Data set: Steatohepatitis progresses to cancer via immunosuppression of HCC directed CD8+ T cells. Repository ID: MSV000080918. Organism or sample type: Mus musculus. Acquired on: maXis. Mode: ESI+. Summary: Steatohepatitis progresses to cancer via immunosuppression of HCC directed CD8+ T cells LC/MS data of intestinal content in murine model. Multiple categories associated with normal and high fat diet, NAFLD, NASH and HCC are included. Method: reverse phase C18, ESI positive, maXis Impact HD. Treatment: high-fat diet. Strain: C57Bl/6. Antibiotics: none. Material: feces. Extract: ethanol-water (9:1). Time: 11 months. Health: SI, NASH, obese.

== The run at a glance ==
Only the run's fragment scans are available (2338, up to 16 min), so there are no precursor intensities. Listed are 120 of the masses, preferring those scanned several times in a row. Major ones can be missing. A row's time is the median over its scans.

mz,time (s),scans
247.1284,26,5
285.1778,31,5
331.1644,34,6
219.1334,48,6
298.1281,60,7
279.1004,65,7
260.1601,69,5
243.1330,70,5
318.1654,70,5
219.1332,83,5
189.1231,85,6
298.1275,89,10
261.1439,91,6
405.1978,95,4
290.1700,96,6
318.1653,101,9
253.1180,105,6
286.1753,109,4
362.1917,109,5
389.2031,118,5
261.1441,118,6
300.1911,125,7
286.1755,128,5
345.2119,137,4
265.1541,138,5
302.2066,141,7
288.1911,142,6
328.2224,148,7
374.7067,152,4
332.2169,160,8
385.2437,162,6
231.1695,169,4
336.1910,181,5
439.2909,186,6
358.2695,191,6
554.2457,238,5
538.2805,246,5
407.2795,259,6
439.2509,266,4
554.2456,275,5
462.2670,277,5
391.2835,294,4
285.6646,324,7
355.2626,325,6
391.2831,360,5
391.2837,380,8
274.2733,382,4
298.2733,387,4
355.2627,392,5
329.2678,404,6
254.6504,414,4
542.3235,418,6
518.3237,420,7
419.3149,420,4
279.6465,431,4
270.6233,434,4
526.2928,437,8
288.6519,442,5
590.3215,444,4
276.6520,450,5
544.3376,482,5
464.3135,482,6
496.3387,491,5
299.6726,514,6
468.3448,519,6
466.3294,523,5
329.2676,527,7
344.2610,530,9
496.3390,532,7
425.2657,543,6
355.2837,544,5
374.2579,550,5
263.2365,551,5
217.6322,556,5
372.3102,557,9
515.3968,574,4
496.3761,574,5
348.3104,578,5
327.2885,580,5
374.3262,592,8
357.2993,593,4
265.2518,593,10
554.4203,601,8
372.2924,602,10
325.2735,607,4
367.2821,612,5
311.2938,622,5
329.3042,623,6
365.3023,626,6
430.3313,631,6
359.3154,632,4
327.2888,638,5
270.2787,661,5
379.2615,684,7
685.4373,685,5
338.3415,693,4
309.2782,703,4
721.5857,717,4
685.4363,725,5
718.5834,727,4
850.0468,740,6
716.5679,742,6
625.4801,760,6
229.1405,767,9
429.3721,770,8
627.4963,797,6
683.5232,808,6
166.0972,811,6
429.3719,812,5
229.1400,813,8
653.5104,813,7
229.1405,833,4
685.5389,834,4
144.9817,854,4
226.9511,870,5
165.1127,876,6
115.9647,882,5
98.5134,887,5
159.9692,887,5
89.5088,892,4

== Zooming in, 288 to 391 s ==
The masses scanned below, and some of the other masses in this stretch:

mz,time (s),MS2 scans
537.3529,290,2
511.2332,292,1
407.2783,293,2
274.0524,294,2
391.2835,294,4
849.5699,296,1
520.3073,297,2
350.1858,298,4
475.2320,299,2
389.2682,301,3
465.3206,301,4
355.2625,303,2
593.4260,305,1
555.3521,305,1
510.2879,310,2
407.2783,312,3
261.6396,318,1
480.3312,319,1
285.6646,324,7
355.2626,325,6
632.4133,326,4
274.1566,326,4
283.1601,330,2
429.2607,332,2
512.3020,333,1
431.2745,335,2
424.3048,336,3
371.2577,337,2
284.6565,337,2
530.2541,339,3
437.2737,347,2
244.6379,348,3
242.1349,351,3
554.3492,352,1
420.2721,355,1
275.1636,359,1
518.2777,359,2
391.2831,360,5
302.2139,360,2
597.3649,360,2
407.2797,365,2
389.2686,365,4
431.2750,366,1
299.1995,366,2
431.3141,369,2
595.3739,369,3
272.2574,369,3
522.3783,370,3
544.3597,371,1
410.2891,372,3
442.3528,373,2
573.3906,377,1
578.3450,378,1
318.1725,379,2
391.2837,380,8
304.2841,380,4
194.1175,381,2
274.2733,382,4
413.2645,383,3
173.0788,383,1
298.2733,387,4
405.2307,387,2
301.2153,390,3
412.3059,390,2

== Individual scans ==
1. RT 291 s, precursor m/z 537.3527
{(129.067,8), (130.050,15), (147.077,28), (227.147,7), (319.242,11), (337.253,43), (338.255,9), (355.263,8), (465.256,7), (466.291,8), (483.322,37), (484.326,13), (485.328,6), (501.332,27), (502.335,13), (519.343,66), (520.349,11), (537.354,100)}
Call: [M+H]+ of C29H48N2O7; probably Gln-CA, CC(CCC(=O)NC(CCC(N)=O)C(=O)O)C1CCC2C3C(O)CC4CC(O)CCC4(C)C3CC(O)C12C or a near isomer. Confidence 0.90. Likely class: Steroids and steroid derivatives.
Annotated peaks:
130.050: C5H8NO3+
147.077: C5H11N2O3+
355.263: C24H35O2+
466.291: C26H42O7+•
483.322: C29H43N2O4+
501.332: C29H45N2O5+
519.343: C29H47N2O6+
520.349: C29H48N2O6+•
537.354: C29H49N2O7+ precursor
Possible structures for C29H48N2O7 [M+H]+ (probability):
27% Gln-CA, CC(CCC(=O)NC(CCC(N)=O)C(=O)O)C1CCC2C3C(O)CC4CC(O)CCC4(C)C3CC(O)C12C
73% something else

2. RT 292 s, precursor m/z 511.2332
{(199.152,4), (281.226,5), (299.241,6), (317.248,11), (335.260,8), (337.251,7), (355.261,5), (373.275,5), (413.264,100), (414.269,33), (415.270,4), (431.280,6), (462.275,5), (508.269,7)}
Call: Likely formula C24H40O8S ([M+Na]+, ion C24H40NaO8S+).

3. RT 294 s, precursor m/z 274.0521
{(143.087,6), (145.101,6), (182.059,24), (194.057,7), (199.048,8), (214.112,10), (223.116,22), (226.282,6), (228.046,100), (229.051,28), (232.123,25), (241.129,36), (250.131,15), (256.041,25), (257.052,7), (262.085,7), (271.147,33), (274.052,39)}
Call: Best ion formula, uncertain: C14H12NO3S+. A better scan would help confirm this.

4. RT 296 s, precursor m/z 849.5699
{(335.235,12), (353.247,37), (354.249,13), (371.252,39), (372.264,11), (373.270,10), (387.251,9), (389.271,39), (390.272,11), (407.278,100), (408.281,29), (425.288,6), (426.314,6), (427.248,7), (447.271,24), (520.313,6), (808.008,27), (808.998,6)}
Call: Composition C48H81O12+; not identified further.

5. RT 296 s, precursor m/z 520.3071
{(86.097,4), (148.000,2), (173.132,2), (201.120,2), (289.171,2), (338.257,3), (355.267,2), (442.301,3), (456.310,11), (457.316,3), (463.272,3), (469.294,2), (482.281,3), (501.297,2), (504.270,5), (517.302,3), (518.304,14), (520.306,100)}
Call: Best ion formula, uncertain: C27H47NNaO5S+. This ion alone may not settle the call.

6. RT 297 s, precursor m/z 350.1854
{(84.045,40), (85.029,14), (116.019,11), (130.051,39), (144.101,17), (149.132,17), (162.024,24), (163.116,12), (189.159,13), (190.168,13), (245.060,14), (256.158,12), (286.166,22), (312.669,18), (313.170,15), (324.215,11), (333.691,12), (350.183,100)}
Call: By mass alone: 149.132 C11H17+, 85.029 C4H5O2+, 84.045 C4H6NO+. Possible markers: 84.045 (glutamate or glutamine fragment).

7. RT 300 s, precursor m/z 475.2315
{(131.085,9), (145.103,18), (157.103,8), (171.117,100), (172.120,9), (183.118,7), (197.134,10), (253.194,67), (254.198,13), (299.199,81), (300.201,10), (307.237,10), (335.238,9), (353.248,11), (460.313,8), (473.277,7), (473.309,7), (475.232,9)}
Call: Best ion formula, uncertain: C26H35O8+. A better scan would help confirm this. Confidence 0.79.
Annotated peaks:
131.085: C10H11+
171.117: C13H15+
183.118: C14H15+
197.134: C15H17+
253.194: C19H25+
335.238: C24H31O+
353.248: C24H33O2+
475.232: C26H35O8+ precursor

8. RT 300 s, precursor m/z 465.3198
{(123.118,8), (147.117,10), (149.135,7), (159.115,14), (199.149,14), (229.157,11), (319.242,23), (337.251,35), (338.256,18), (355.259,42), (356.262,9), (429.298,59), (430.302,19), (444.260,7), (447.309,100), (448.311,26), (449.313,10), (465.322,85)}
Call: Best ion formula, uncertain: C27H45O6+. A better scan would help confirm this.

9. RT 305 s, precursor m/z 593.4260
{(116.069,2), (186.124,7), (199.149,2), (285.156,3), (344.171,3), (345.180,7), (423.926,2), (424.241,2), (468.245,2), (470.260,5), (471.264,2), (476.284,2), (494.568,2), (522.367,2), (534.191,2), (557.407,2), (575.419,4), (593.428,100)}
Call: Best ion formula, uncertain: C32H57N4O6+.

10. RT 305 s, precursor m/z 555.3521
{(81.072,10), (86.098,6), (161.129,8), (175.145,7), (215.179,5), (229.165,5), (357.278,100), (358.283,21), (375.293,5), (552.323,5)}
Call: Likely formula C30H50O9 ([M+H]+, ion C30H51O9+). Confidence 0.89.
Annotated peaks:
357.278: C24H37O2+

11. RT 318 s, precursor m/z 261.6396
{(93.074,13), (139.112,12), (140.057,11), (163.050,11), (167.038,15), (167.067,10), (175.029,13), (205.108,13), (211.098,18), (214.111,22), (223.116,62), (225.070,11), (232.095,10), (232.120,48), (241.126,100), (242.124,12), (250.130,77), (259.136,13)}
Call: Not annotated.

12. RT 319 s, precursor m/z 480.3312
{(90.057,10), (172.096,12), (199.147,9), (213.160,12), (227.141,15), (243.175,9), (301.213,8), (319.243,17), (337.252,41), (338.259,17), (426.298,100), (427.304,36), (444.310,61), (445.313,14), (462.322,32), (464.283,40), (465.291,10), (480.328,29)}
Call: Composition C27H46NO6+; not identified further. Confidence 1.00. Likely class: Steroids and steroid derivatives.
Annotated peaks:
172.096: C8H14NO3+
199.147: C15H19+
243.175: C17H23O+
319.243: C24H31+
337.252: C24H33O+
426.298: C24H42O6+•
444.310: C27H42NO4+
462.322: C27H44NO5+
480.328: C27H46NO6+ precursor
Possible structures for C27H45NO6 [M+H]+ (probability):
19% Cholylsarcosine, CC(CCC(=O)N(C)CC(=O)O)C1CCC2C3C(O)CC4CC(O)CCC4(C)C3CC(O)C12C
10% CC(CCNC(=O)CCC(=O)O)C1CCC2C3C(O)CC4CC(O)CCC4(C)C3CC(O)C12C
5% Ala-CA, CC(NC(=O)CCC(C)C1CCC2C3C(O)CC4CC(O)CCC4(C)C3CC(O)C12C)C(=O)O
5% CC(CCC(=O)NCCC(=O)O)C1CCC2C3C(O)CC4CC(O)CCC4(C)C3CC(O)C12C
61% something else

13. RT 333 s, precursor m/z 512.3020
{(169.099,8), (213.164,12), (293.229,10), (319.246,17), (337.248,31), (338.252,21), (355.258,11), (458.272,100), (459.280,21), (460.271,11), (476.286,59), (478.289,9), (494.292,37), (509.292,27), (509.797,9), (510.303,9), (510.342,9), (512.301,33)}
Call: Best ion formula, uncertain: C27H46NO6S+. Confidence 0.56.
Annotated peaks:
213.164: C16H21+
293.229: C19H33S+
319.246: C21H35S+
338.252: C20H36NOS+
458.272: C27H40NO3S+
459.280: C27H41NO3S+•
460.271: C23H42NO6S+
494.292: C27H44NO5S+
512.301: C27H46NO6S+ precursor

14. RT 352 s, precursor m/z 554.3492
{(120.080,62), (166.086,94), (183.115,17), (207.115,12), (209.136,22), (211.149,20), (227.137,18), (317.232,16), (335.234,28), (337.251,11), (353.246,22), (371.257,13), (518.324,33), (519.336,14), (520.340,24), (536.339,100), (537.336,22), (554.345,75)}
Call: Best ion formula, uncertain: C33H48NO6+. A better scan would help confirm this.

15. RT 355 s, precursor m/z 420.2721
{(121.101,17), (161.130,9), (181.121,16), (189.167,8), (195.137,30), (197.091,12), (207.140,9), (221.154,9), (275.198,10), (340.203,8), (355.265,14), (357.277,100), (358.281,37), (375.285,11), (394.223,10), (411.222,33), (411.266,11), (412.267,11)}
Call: Best ion formula, uncertain: C24H38NO5+. A better scan would help confirm this.

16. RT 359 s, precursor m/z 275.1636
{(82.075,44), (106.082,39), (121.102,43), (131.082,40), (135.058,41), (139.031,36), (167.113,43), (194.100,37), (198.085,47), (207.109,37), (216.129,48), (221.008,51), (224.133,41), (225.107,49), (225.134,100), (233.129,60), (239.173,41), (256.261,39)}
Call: By mass alone: 121.102 C9H13+.

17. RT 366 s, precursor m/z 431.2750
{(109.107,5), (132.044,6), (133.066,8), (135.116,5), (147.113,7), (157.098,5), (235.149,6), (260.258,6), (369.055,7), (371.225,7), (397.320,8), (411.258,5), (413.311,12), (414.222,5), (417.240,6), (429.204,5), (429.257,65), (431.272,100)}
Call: By mass alone: 157.098 C7H13N2O2+, 147.113 C6H15N2O2+, 135.116 C10H15+.

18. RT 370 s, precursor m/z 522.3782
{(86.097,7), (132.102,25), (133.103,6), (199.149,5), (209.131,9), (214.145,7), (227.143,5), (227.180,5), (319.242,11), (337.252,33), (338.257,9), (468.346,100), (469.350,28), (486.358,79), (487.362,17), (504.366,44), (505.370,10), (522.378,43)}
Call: [M+H]+ of C30H51NO6; probably Leucocholic acid, CC(C)CC(NC(=O)CCC(C)C1CCC2C3C(O)CC4CC(O)CCC4(C)C3CC(O)C12C)C(=O)O or a near isomer. Confidence 0.89. Likely class: Steroids and steroid derivatives.
Annotated peaks:
86.097: C5H12N+
132.102: C6H14NO2+
199.149: C15H19+
214.145: C11H20NO3+
227.143: C16H19O+
227.180: C17H23+
468.346: C30H46NO3+
486.358: C30H48NO4+
522.378: C30H52NO6+ precursor
Possible structures for C30H51NO6 [M+H]+ (probability):
32% Leucocholic acid, CC(C)CC(NC(=O)CCC(C)C1CCC2C3C(O)CC4CC(O)CCC4(C)C3CC(O)C12C)C(=O)O
9% Ile-CA, CCC(C)C(NC(=O)CCC(C)C1CCC2C3C(O)CC4CC(O)CCC4(C)C3CC(O)C12C)C(=O)O
7% CC(CCC(=O)NCCCCCC(=O)O)C1CCC2C3C(O)CC4CC(O)CCC4(C)C3CC(O)C12C
52% something else

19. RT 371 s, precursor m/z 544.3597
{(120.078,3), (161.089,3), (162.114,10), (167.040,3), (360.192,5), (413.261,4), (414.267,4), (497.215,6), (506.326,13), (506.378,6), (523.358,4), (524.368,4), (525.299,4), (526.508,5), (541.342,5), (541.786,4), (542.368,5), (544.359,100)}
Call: Comes out with scan 18, and the two masses fit one molecule, C30H51NO6, as [M+H]+ there and [M+Na]+ here. Without that clue: Unknown.

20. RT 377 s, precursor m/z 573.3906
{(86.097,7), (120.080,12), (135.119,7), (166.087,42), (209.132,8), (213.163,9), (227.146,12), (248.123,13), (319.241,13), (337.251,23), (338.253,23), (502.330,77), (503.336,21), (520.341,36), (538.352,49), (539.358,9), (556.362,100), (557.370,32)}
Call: [M+NH4]+ of C33H49NO6; probably Phe-CA, CC(CCC(=O)NC(Cc1ccccc1)C(=O)O)C1CCC2C3C(O)CC4CC(O)CCC4(C)C3CC(O)C12C or a near isomer. Confidence 0.82.
Annotated peaks:
86.097: C5H12N+
166.087: C9H12NO2+
209.132: C16H17+
213.163: C16H21+
319.241: C24H31+
338.253: C16H36NO6+
520.341: C33H46NO4+
538.352: C33H48NO5+
556.362: C33H50NO6+
557.370: C33H51NO6+•
Possible structures for C33H49NO6 [M+NH4]+ (probability):
21% Phe-CA, CC(CCC(=O)NC(Cc1ccccc1)C(=O)O)C1CCC2C3C(O)CC4CC(O)CCC4(C)C3CC(O)C12C
79% something else

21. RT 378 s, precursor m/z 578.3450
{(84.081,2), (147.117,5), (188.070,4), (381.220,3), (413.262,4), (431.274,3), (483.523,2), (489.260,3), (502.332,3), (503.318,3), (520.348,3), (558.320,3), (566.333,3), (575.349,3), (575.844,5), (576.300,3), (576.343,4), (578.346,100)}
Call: Appears at about the same time as scan 20, and together they fit one molecule, C33H49NO6, as [M+NH4]+ there and [M+Na]+ here. The ion is then C33H49NNaO6+.

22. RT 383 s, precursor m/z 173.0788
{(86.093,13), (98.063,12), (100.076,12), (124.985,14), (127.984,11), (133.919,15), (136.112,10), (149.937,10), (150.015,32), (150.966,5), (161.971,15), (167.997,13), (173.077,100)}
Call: By mass alone: 100.076 C5H10NO+.

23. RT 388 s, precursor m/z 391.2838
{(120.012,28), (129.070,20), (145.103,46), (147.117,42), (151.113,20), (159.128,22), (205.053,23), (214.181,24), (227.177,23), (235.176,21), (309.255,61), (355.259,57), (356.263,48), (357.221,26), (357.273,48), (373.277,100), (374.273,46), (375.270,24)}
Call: By mass alone: 147.117 C11H15+, 129.070 C10H9+.

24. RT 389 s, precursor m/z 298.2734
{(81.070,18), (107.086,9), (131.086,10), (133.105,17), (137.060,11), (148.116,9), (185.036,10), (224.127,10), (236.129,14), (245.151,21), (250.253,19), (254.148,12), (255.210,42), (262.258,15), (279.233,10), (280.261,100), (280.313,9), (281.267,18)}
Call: Composition C18H36NO2+; not identified further. Some main peaks are unassigned, so the spectrum may be mixed.

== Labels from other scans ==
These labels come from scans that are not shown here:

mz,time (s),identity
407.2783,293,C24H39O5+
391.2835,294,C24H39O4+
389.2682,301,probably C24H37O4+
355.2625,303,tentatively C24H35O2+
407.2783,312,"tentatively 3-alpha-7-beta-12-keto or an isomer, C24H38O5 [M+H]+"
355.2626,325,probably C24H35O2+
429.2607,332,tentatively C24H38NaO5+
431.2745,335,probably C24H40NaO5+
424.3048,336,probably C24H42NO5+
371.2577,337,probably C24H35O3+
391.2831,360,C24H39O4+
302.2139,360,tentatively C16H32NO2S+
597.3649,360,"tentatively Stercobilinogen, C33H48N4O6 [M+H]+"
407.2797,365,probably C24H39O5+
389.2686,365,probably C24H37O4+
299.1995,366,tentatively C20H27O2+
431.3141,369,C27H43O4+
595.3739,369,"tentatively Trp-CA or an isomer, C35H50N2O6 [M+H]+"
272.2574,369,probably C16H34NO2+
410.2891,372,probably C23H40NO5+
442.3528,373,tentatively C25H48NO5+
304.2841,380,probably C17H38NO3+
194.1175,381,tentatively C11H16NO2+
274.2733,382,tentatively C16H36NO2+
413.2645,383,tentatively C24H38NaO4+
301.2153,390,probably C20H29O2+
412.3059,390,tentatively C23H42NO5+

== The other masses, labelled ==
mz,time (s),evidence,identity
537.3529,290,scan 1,"likely Gln-CA or an isomer, C29H48N2O7 [M+H]+"
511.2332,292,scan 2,probably C24H40O8S [M+Na]+
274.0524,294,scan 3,tentatively C14H12NO3S+
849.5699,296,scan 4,probably C48H81O12+
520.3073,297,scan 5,tentatively C27H47NNaO5S+
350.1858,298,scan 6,unlabelled
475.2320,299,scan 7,tentatively C26H35O8+
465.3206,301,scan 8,tentatively C27H45O6+
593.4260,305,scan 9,tentatively C32H57N4O6+
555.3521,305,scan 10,probably C30H50O9 [M+H]+
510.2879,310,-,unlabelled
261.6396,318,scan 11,unlabelled
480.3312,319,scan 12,C27H46NO6+
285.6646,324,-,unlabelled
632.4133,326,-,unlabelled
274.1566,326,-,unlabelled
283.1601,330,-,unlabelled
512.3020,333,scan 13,tentatively C27H46NO6S+
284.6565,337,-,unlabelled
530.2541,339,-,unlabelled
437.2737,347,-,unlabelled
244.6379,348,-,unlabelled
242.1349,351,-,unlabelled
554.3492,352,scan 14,tentatively C33H48NO6+
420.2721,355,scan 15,tentatively C24H38NO5+
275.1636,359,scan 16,unlabelled
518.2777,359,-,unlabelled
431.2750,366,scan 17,unlabelled
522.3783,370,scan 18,"likely Leucocholic acid or an isomer, C30H51NO6 [M+H]+"
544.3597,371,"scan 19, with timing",probably [M+Na]+ of the molecule that gives 522.3783 (likely Leucocholic acid or an isomer)
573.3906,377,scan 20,"likely Phe-CA or an isomer, C33H49NO6 [M+NH4]+"
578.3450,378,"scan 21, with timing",probably [M+Na]+ of the molecule that gives 573.3906 (likely Phe-CA or an isomer)
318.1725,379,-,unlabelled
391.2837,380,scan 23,unlabelled
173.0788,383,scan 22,unlabelled
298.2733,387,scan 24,probably C18H36NO2+ (the spectrum may be mixed)
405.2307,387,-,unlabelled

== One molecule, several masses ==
- At 370 s, 2 masses probably come from one molecule, likely Leucocholic acid or an isomer (C30H51NO6): 522.3783 [M+H]+ and 544.3597 [M+Na]+.
- At 377 s, 2 masses probably come from one molecule, likely Phe-CA or an isomer (C33H49NO6): 573.3906 [M+NH4]+ and 578.3450 [M+Na]+.